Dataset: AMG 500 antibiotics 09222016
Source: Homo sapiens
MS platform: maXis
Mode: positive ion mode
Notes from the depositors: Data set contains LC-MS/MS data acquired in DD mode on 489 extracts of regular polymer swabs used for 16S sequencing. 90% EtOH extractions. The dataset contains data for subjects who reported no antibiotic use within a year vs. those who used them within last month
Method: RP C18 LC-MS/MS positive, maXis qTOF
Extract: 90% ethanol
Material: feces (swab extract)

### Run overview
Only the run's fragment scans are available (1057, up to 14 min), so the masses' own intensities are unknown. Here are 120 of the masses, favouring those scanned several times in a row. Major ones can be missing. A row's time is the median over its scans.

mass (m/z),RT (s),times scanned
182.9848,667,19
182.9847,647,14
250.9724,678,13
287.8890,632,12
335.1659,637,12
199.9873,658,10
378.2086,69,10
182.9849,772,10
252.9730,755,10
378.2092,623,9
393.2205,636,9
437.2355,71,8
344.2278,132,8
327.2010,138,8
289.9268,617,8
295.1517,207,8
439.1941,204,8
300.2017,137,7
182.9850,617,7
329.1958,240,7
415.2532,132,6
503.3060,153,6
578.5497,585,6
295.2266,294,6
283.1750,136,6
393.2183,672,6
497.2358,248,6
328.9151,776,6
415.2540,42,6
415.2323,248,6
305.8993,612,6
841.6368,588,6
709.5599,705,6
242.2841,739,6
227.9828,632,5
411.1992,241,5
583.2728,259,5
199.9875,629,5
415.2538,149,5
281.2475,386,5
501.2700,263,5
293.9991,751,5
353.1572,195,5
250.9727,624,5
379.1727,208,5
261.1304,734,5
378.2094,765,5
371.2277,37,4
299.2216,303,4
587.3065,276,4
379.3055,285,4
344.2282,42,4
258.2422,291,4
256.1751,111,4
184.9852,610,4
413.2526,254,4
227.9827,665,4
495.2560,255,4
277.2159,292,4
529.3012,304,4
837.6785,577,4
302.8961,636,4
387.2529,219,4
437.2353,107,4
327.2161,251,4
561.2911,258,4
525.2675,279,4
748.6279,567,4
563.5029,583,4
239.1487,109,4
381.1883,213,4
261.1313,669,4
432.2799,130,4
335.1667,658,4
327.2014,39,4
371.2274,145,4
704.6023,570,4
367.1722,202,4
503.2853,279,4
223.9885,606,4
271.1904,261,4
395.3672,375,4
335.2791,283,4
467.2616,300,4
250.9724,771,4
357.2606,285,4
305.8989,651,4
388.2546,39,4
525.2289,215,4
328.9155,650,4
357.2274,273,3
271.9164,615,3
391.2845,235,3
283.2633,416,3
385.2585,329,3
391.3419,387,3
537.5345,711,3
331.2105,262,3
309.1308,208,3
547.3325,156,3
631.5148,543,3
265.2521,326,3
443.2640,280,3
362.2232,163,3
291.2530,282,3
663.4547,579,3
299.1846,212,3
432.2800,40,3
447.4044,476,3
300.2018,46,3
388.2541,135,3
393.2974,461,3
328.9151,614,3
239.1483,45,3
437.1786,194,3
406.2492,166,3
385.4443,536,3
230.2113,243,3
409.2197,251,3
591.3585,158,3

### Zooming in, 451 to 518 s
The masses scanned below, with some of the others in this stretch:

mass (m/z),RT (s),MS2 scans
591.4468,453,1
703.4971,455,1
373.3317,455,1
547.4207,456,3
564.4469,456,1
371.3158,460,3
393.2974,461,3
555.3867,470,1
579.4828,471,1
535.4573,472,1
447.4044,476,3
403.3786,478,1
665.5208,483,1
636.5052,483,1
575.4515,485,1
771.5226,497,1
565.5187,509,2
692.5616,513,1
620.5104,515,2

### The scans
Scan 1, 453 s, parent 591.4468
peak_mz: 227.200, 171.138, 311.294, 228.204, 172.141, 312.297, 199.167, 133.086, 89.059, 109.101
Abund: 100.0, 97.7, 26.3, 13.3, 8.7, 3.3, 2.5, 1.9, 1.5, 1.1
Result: Likely CCCCCCCCCCCC(=O)OCCOCCOCCOCCOCCOCCOC(=O)CCCCCCC or a close isomer (C32H62O9, [M+H]+). (p = 0.73).
Peak assignments:
- 171.138 C10H19O2+
- 227.200 C14H27O2+
- 311.294 C20H39O2+

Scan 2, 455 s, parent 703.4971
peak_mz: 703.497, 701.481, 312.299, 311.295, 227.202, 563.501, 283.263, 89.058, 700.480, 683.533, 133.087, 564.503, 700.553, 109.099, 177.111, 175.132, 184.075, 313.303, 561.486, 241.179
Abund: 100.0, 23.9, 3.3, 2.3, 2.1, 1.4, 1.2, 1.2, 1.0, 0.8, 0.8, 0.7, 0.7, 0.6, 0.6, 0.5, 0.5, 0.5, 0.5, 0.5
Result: Tentative composition C36H72NaO11+.

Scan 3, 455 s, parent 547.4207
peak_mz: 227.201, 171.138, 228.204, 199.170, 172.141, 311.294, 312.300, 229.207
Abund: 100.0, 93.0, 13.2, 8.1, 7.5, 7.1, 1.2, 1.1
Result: [M+H]+ of C30H58O8; a weak lead is CCCCCCCCCCCC(=O)OCCOCCOCCOCCOCCOC(=O)CCCCCCC or something close to it. (p = 0.70). Class: Glycerolipids.
Peak assignments:
- 171.138 C10H19O2+
- 199.170 C12H23O2+
- 227.201 C14H27O2+
- 311.294 C20H39O2+

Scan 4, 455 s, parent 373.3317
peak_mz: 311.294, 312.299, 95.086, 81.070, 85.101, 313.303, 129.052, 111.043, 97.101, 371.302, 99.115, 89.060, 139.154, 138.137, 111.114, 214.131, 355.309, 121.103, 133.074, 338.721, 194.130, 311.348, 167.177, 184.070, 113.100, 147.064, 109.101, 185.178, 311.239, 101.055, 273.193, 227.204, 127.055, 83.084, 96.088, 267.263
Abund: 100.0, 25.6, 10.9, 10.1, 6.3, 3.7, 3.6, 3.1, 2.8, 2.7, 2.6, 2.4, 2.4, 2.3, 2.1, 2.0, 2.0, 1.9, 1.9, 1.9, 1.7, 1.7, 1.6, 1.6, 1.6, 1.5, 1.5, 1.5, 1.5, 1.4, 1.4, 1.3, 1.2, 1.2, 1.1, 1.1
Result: Likely 2-(2-hydroxyethoxy)ethyl octadecanoate, CCCCCCCCCCCCCCCCCC(=O)OCCOCCO or a close isomer (C22H44O4, [M+H]+). (p = 0.74). Class: Fatty Acyls.
Peak assignments:
- 81.070 C6H9+
- 85.101 C6H13+
- 95.086 C7H11+
- 311.294 C20H39O2+ loss of C2H6O2

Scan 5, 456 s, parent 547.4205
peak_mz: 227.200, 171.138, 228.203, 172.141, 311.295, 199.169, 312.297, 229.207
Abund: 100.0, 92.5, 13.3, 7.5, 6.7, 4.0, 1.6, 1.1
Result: [M+H]+ of C30H58O8; a weak lead is CCCCCCCCCCCC(=O)OCCOCCOCCOCCOCCOC(=O)CCCCCCC or something close to it. (p = 0.70).
Peak assignments:
- 171.138 C10H19O2+
- 227.200 C14H27O2+
- 311.295 C20H39O2+

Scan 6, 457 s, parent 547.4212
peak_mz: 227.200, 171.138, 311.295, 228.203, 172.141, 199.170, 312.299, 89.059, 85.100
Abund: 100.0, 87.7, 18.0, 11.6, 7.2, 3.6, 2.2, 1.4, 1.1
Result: [M+H]+ of C30H58O8; a weak lead is CCCCCCCCCCCC(=O)OCCOCCOCCOCCOCCOC(=O)CCCCCCC or something close to it. (p = 0.70). Class: Glycerolipids.
Peak assignments:
- 171.138 C10H19O2+
- 227.200 C14H27O2+

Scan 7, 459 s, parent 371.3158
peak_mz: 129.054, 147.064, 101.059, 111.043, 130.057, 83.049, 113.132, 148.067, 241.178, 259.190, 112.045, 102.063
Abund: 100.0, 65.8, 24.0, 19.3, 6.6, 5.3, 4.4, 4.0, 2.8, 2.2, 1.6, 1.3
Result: [M+H]+, C22H42O4, C(CCC(=O)OCC(CC)CCCC)CC(=O)OCC(CC)CCCC, Di(2-ethylhexyl) adipate [level 2]. Class: Lipids and lipid-like molecules > Fatty Acyls.
Peak assignments:
- 101.059 C5H9O2+
- 111.043 C6H7O2+
- 129.054 C6H9O3+
- 147.064 C6H11O4+
- 241.178 C14H25O3+
- 259.190 C14H27O4+

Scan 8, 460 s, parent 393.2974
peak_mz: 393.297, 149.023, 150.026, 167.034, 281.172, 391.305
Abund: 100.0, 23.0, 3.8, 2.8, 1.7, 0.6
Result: Elutes with scan 7, and the two masses fit one molecule, C22H42O4, as [M+H]+ there and [M+Na]+ here. That would make the ion C22H42NaO4+.

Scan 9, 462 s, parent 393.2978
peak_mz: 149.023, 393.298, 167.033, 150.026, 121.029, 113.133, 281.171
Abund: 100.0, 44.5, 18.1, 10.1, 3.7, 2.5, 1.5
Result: Appears at about the same time as scan 7, and together they fit one molecule, C22H42O4, as [M+H]+ there and [M+Na]+ here. That would make the ion C22H42NaO4+.

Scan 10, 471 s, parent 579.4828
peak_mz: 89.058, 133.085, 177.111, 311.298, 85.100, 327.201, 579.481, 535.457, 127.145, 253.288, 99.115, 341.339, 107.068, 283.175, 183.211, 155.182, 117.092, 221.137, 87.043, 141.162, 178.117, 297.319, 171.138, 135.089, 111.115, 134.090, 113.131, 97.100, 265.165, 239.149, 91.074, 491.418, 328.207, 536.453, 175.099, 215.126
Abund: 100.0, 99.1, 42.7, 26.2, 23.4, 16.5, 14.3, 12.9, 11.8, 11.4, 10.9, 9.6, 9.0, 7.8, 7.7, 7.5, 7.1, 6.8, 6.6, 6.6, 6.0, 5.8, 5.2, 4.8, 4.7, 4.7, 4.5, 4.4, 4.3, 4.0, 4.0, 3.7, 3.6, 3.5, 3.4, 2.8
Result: [M+H]+ of C32H66O8; a weak lead is CCCCCCCCCCCCCCCCCCOCCOCCOCCOCCOCCOCCOCCO or something close to it. (p = 0.50). Class: Organooxygen compounds.
Peak assignments:
- 85.100 C6H13+
- 87.043 C4H7O2+
- 97.100 C7H13+
- 141.162 C10H21+
- 171.138 C10H19O2+
- 253.288 C18H37+
- 265.165 C12H25O6+
- 283.175 C12H27O7+
- 327.201 C14H31O8+
- 341.339 C22H45O2+
- 535.457 C30H63O7+ loss of C2H4O
- 579.481 C32H67O8+ (precursor)
Candidates for C32H66O8 [M+H]+, with the chance of each:
- CCCCCCCCCCCCCCCCCCOCCOCCOCCOCCOCCOCCOCCO (0.23)
- none of these (0.77)

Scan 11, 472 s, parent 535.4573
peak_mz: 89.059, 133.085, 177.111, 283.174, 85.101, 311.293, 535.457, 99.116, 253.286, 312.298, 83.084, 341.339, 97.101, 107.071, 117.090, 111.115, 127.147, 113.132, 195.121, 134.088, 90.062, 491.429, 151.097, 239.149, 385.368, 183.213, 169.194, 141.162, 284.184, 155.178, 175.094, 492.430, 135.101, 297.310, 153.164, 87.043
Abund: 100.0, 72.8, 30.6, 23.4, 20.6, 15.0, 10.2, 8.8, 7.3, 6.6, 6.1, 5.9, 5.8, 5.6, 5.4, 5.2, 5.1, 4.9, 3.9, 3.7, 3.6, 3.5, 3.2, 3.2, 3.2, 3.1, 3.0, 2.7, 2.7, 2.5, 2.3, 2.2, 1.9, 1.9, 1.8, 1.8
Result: Likely formula C30H62O7 ([M+H]+, ion C30H63O7+). (p = 0.71).
Peak assignments:
- 83.084 C6H11+
- 85.101 C6H13+
- 97.101 C7H13+
- 99.116 C7H15+
- 107.071 C4H11O3+
- 113.132 C8H17+
- 117.090 C6H13O2+
- 127.147 C9H19+
- 283.174 C12H27O7+
- 341.339 C22H45O2+
- 535.457 C30H63O7+ (precursor)
Candidates for C30H62O7 [M+H]+, with the chance of each:
- CCCCCCCCCCCCCCCCCCOCCOCCOCCOCCOCCOCCO (0.43)
- none of these (0.57)

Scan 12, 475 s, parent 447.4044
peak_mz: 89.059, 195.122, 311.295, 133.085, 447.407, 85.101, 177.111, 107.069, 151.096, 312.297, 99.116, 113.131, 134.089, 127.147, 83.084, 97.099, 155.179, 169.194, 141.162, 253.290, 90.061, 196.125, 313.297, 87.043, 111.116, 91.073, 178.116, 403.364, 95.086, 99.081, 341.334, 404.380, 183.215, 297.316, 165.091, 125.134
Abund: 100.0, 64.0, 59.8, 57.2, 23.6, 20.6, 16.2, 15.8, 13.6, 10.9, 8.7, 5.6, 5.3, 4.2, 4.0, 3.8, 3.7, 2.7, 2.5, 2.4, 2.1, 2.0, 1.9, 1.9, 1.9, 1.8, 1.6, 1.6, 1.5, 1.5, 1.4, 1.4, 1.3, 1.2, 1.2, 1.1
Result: [M+H]+ of C26H54O5; a weak lead is 2-[2-[2-(2-octadecoxyethoxy)ethoxy]ethoxy]ethanol, CCCCCCCCCCCCCCCCCCOCCOCCOCCOCCO or something close to it. (p = 0.69). Class: Organooxygen compounds.
Peak assignments:
- 85.101 C6H13+
- 99.116 C7H15+
- 107.069 C4H11O3+
- 113.131 C8H17+
- 127.147 C9H19+
- 151.096 C6H15O4+
- 195.122 C8H19O5+
- 447.407 C26H55O5+ (precursor)

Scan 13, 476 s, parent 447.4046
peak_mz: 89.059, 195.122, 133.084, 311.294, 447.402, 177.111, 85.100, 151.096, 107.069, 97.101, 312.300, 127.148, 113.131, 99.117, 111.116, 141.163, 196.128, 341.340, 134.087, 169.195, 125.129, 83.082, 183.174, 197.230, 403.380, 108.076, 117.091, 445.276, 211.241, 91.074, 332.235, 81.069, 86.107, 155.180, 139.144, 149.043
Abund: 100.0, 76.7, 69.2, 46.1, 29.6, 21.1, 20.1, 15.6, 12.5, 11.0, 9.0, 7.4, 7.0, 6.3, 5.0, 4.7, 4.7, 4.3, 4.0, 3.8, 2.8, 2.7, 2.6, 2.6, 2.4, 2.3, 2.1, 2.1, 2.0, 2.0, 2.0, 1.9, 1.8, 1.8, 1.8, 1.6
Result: [M+H]+ of C26H54O5; a weak lead is 2-[2-[2-(2-octadecoxyethoxy)ethoxy]ethoxy]ethanol, CCCCCCCCCCCCCCCCCCOCCOCCOCCOCCO or something close to it. (p = 0.68). Class: Organooxygen compounds.
Peak assignments:
- 85.100 C6H13+
- 97.101 C7H13+
- 99.117 C7H15+
- 107.069 C4H11O3+
- 111.116 C8H15+
- 127.148 C9H19+
- 141.163 C10H21+
- 151.096 C6H15O4+
- 195.122 C8H19O5+
- 341.340 C22H45O2+
- 447.402 C26H55O5+ (precursor)

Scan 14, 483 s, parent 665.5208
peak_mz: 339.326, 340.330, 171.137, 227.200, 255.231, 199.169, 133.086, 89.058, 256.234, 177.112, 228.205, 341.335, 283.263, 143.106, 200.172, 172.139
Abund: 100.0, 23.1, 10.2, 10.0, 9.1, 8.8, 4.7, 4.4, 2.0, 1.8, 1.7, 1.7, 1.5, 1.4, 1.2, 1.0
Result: Tentative composition C36H73O10+. (p = 0.89).
Peak assignments:
- 171.137 C10H19O2+
- 199.169 C12H23O2+
- 227.200 C14H27O2+
- 255.231 C16H31O2+
- 339.326 C22H43O2+

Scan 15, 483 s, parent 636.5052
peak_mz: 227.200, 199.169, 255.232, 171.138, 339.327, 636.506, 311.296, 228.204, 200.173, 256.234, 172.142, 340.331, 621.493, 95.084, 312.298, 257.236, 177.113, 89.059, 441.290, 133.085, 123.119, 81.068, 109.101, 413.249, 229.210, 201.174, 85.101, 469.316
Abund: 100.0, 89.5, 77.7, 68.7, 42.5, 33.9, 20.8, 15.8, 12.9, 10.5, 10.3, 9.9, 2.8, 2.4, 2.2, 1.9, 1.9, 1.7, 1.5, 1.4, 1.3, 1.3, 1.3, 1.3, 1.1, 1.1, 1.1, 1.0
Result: Likely formula C34H66O9 ([M+NH4]+, ion C34H70NO9+). (p = 0.95).
Peak assignments:
- 171.138 C10H19O2+
- 199.169 C12H23O2+
- 227.200 C14H27O2+
- 255.232 C16H31O2+
- 636.506 C34H70NO9+ (precursor)
Candidates for C34H66O9 [M+NH4]+, with the chance of each:
- CCCCCCCCCCCCCC(=O)OCCOCCOCCOCCOCCOCCOC(=O)CCCCCCC (in silico) (0.20)
- CCCCCCCCCCCC(=O)OCCOCCOCCOCCOCCOCCOC(=O)CCCCCCCCC (0.03)
- none of these (0.77)

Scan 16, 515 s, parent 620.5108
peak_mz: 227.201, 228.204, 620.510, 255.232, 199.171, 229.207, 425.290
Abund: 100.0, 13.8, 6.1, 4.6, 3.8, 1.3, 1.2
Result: Tentative composition C34H70NO8+. This scan alone may not settle the call.

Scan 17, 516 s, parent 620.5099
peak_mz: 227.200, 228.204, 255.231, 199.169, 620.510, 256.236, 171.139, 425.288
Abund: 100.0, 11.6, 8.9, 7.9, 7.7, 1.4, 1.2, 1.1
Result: [M+NH4]+ of C34H66O8; a weak lead is CCCCCCCCCCCC(=O)OCCOCCOCCOCCOCCOC(=O)CCCCCCCCCCC or something close to it. (p = 0.57). Class: Fatty Acyls.
Peak assignments:
- 199.169 C12H23O2+
- 227.200 C14H27O2+
- 255.231 C16H31O2+
- 620.510 C34H70NO8+ (precursor)

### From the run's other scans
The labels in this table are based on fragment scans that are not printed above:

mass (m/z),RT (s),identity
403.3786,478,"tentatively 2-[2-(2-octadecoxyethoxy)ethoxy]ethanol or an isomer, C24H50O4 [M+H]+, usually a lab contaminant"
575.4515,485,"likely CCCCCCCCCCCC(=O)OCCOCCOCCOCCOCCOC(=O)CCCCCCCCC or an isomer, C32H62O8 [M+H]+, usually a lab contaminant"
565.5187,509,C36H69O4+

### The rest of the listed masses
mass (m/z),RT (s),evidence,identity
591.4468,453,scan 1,"likely CCCCCCCCCCCC(=O)OCCOCCOCCOCCOCCOCCOC(=O)CCCCCCC or an isomer, C32H62O9 [M+H]+, usually a lab contaminant"
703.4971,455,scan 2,tentatively C36H72NaO11+
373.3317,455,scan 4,"likely 2-(2-hydroxyethoxy)ethyl octadecanoate or an isomer, C22H44O4 [M+H]+, usually a lab contaminant"
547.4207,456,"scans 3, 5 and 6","tentatively CCCCCCCCCCCC(=O)OCCOCCOCCOCCOCCOC(=O)CCCCCCC or an isomer, C30H58O8 [M+H]+, usually a lab contaminant"
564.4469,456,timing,"probably [M+NH4]+ of the molecule that gives 547.4207 (tentatively CCCCCCCCCCCC(=O)OCCOCCOCCOCCOCCOC(=O)CCCCCCC or an isomer), usually a lab contaminant"
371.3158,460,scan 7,"putatively Di(2-ethylhexyl) adipate, C22H42O4 [M+H]+, usually a lab contaminant"
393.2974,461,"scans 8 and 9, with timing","probably [M+Na]+ of the molecule that gives 371.3158 (putatively Di(2-ethylhexyl) adipate), usually a lab contaminant"
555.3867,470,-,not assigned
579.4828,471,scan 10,"tentatively CCCCCCCCCCCCCCCCCCOCCOCCOCCOCCOCCOCCOCCO or an isomer, C32H66O8 [M+H]+, usually a lab contaminant"
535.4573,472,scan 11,probably C30H62O7 [M+H]+
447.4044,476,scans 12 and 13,"tentatively 2-[2-[2-(2-octadecoxyethoxy)ethoxy]ethoxy]ethanol or an isomer, C26H54O5 [M+H]+, usually a lab contaminant"
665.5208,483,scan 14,tentatively C36H73O10+
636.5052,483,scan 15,probably C34H66O9 [M+NH4]+
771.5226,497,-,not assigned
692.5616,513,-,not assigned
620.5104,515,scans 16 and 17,"tentatively CCCCCCCCCCCC(=O)OCCOCCOCCOCCOCCOC(=O)CCCCCCCCCCC or an isomer, C34H66O8 [M+NH4]+, usually a lab contaminant"

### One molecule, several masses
- At 456 s, 2 masses probably come from one molecule, tentatively CCCCCCCCCCCC(=O)OCCOCCOCCOCCOCCOC(=O)CCCCCCC or an isomer (C30H58O8), usually a lab contaminant: 547.4207 [M+H]+ and 564.4469 [M+NH4]+.
- At 460 s, 2 masses probably come from one molecule, putatively Di(2-ethylhexyl) adipate (C22H42O4), usually a lab contaminant: 371.3158 [M+H]+ and 393.2974 [M+Na]+.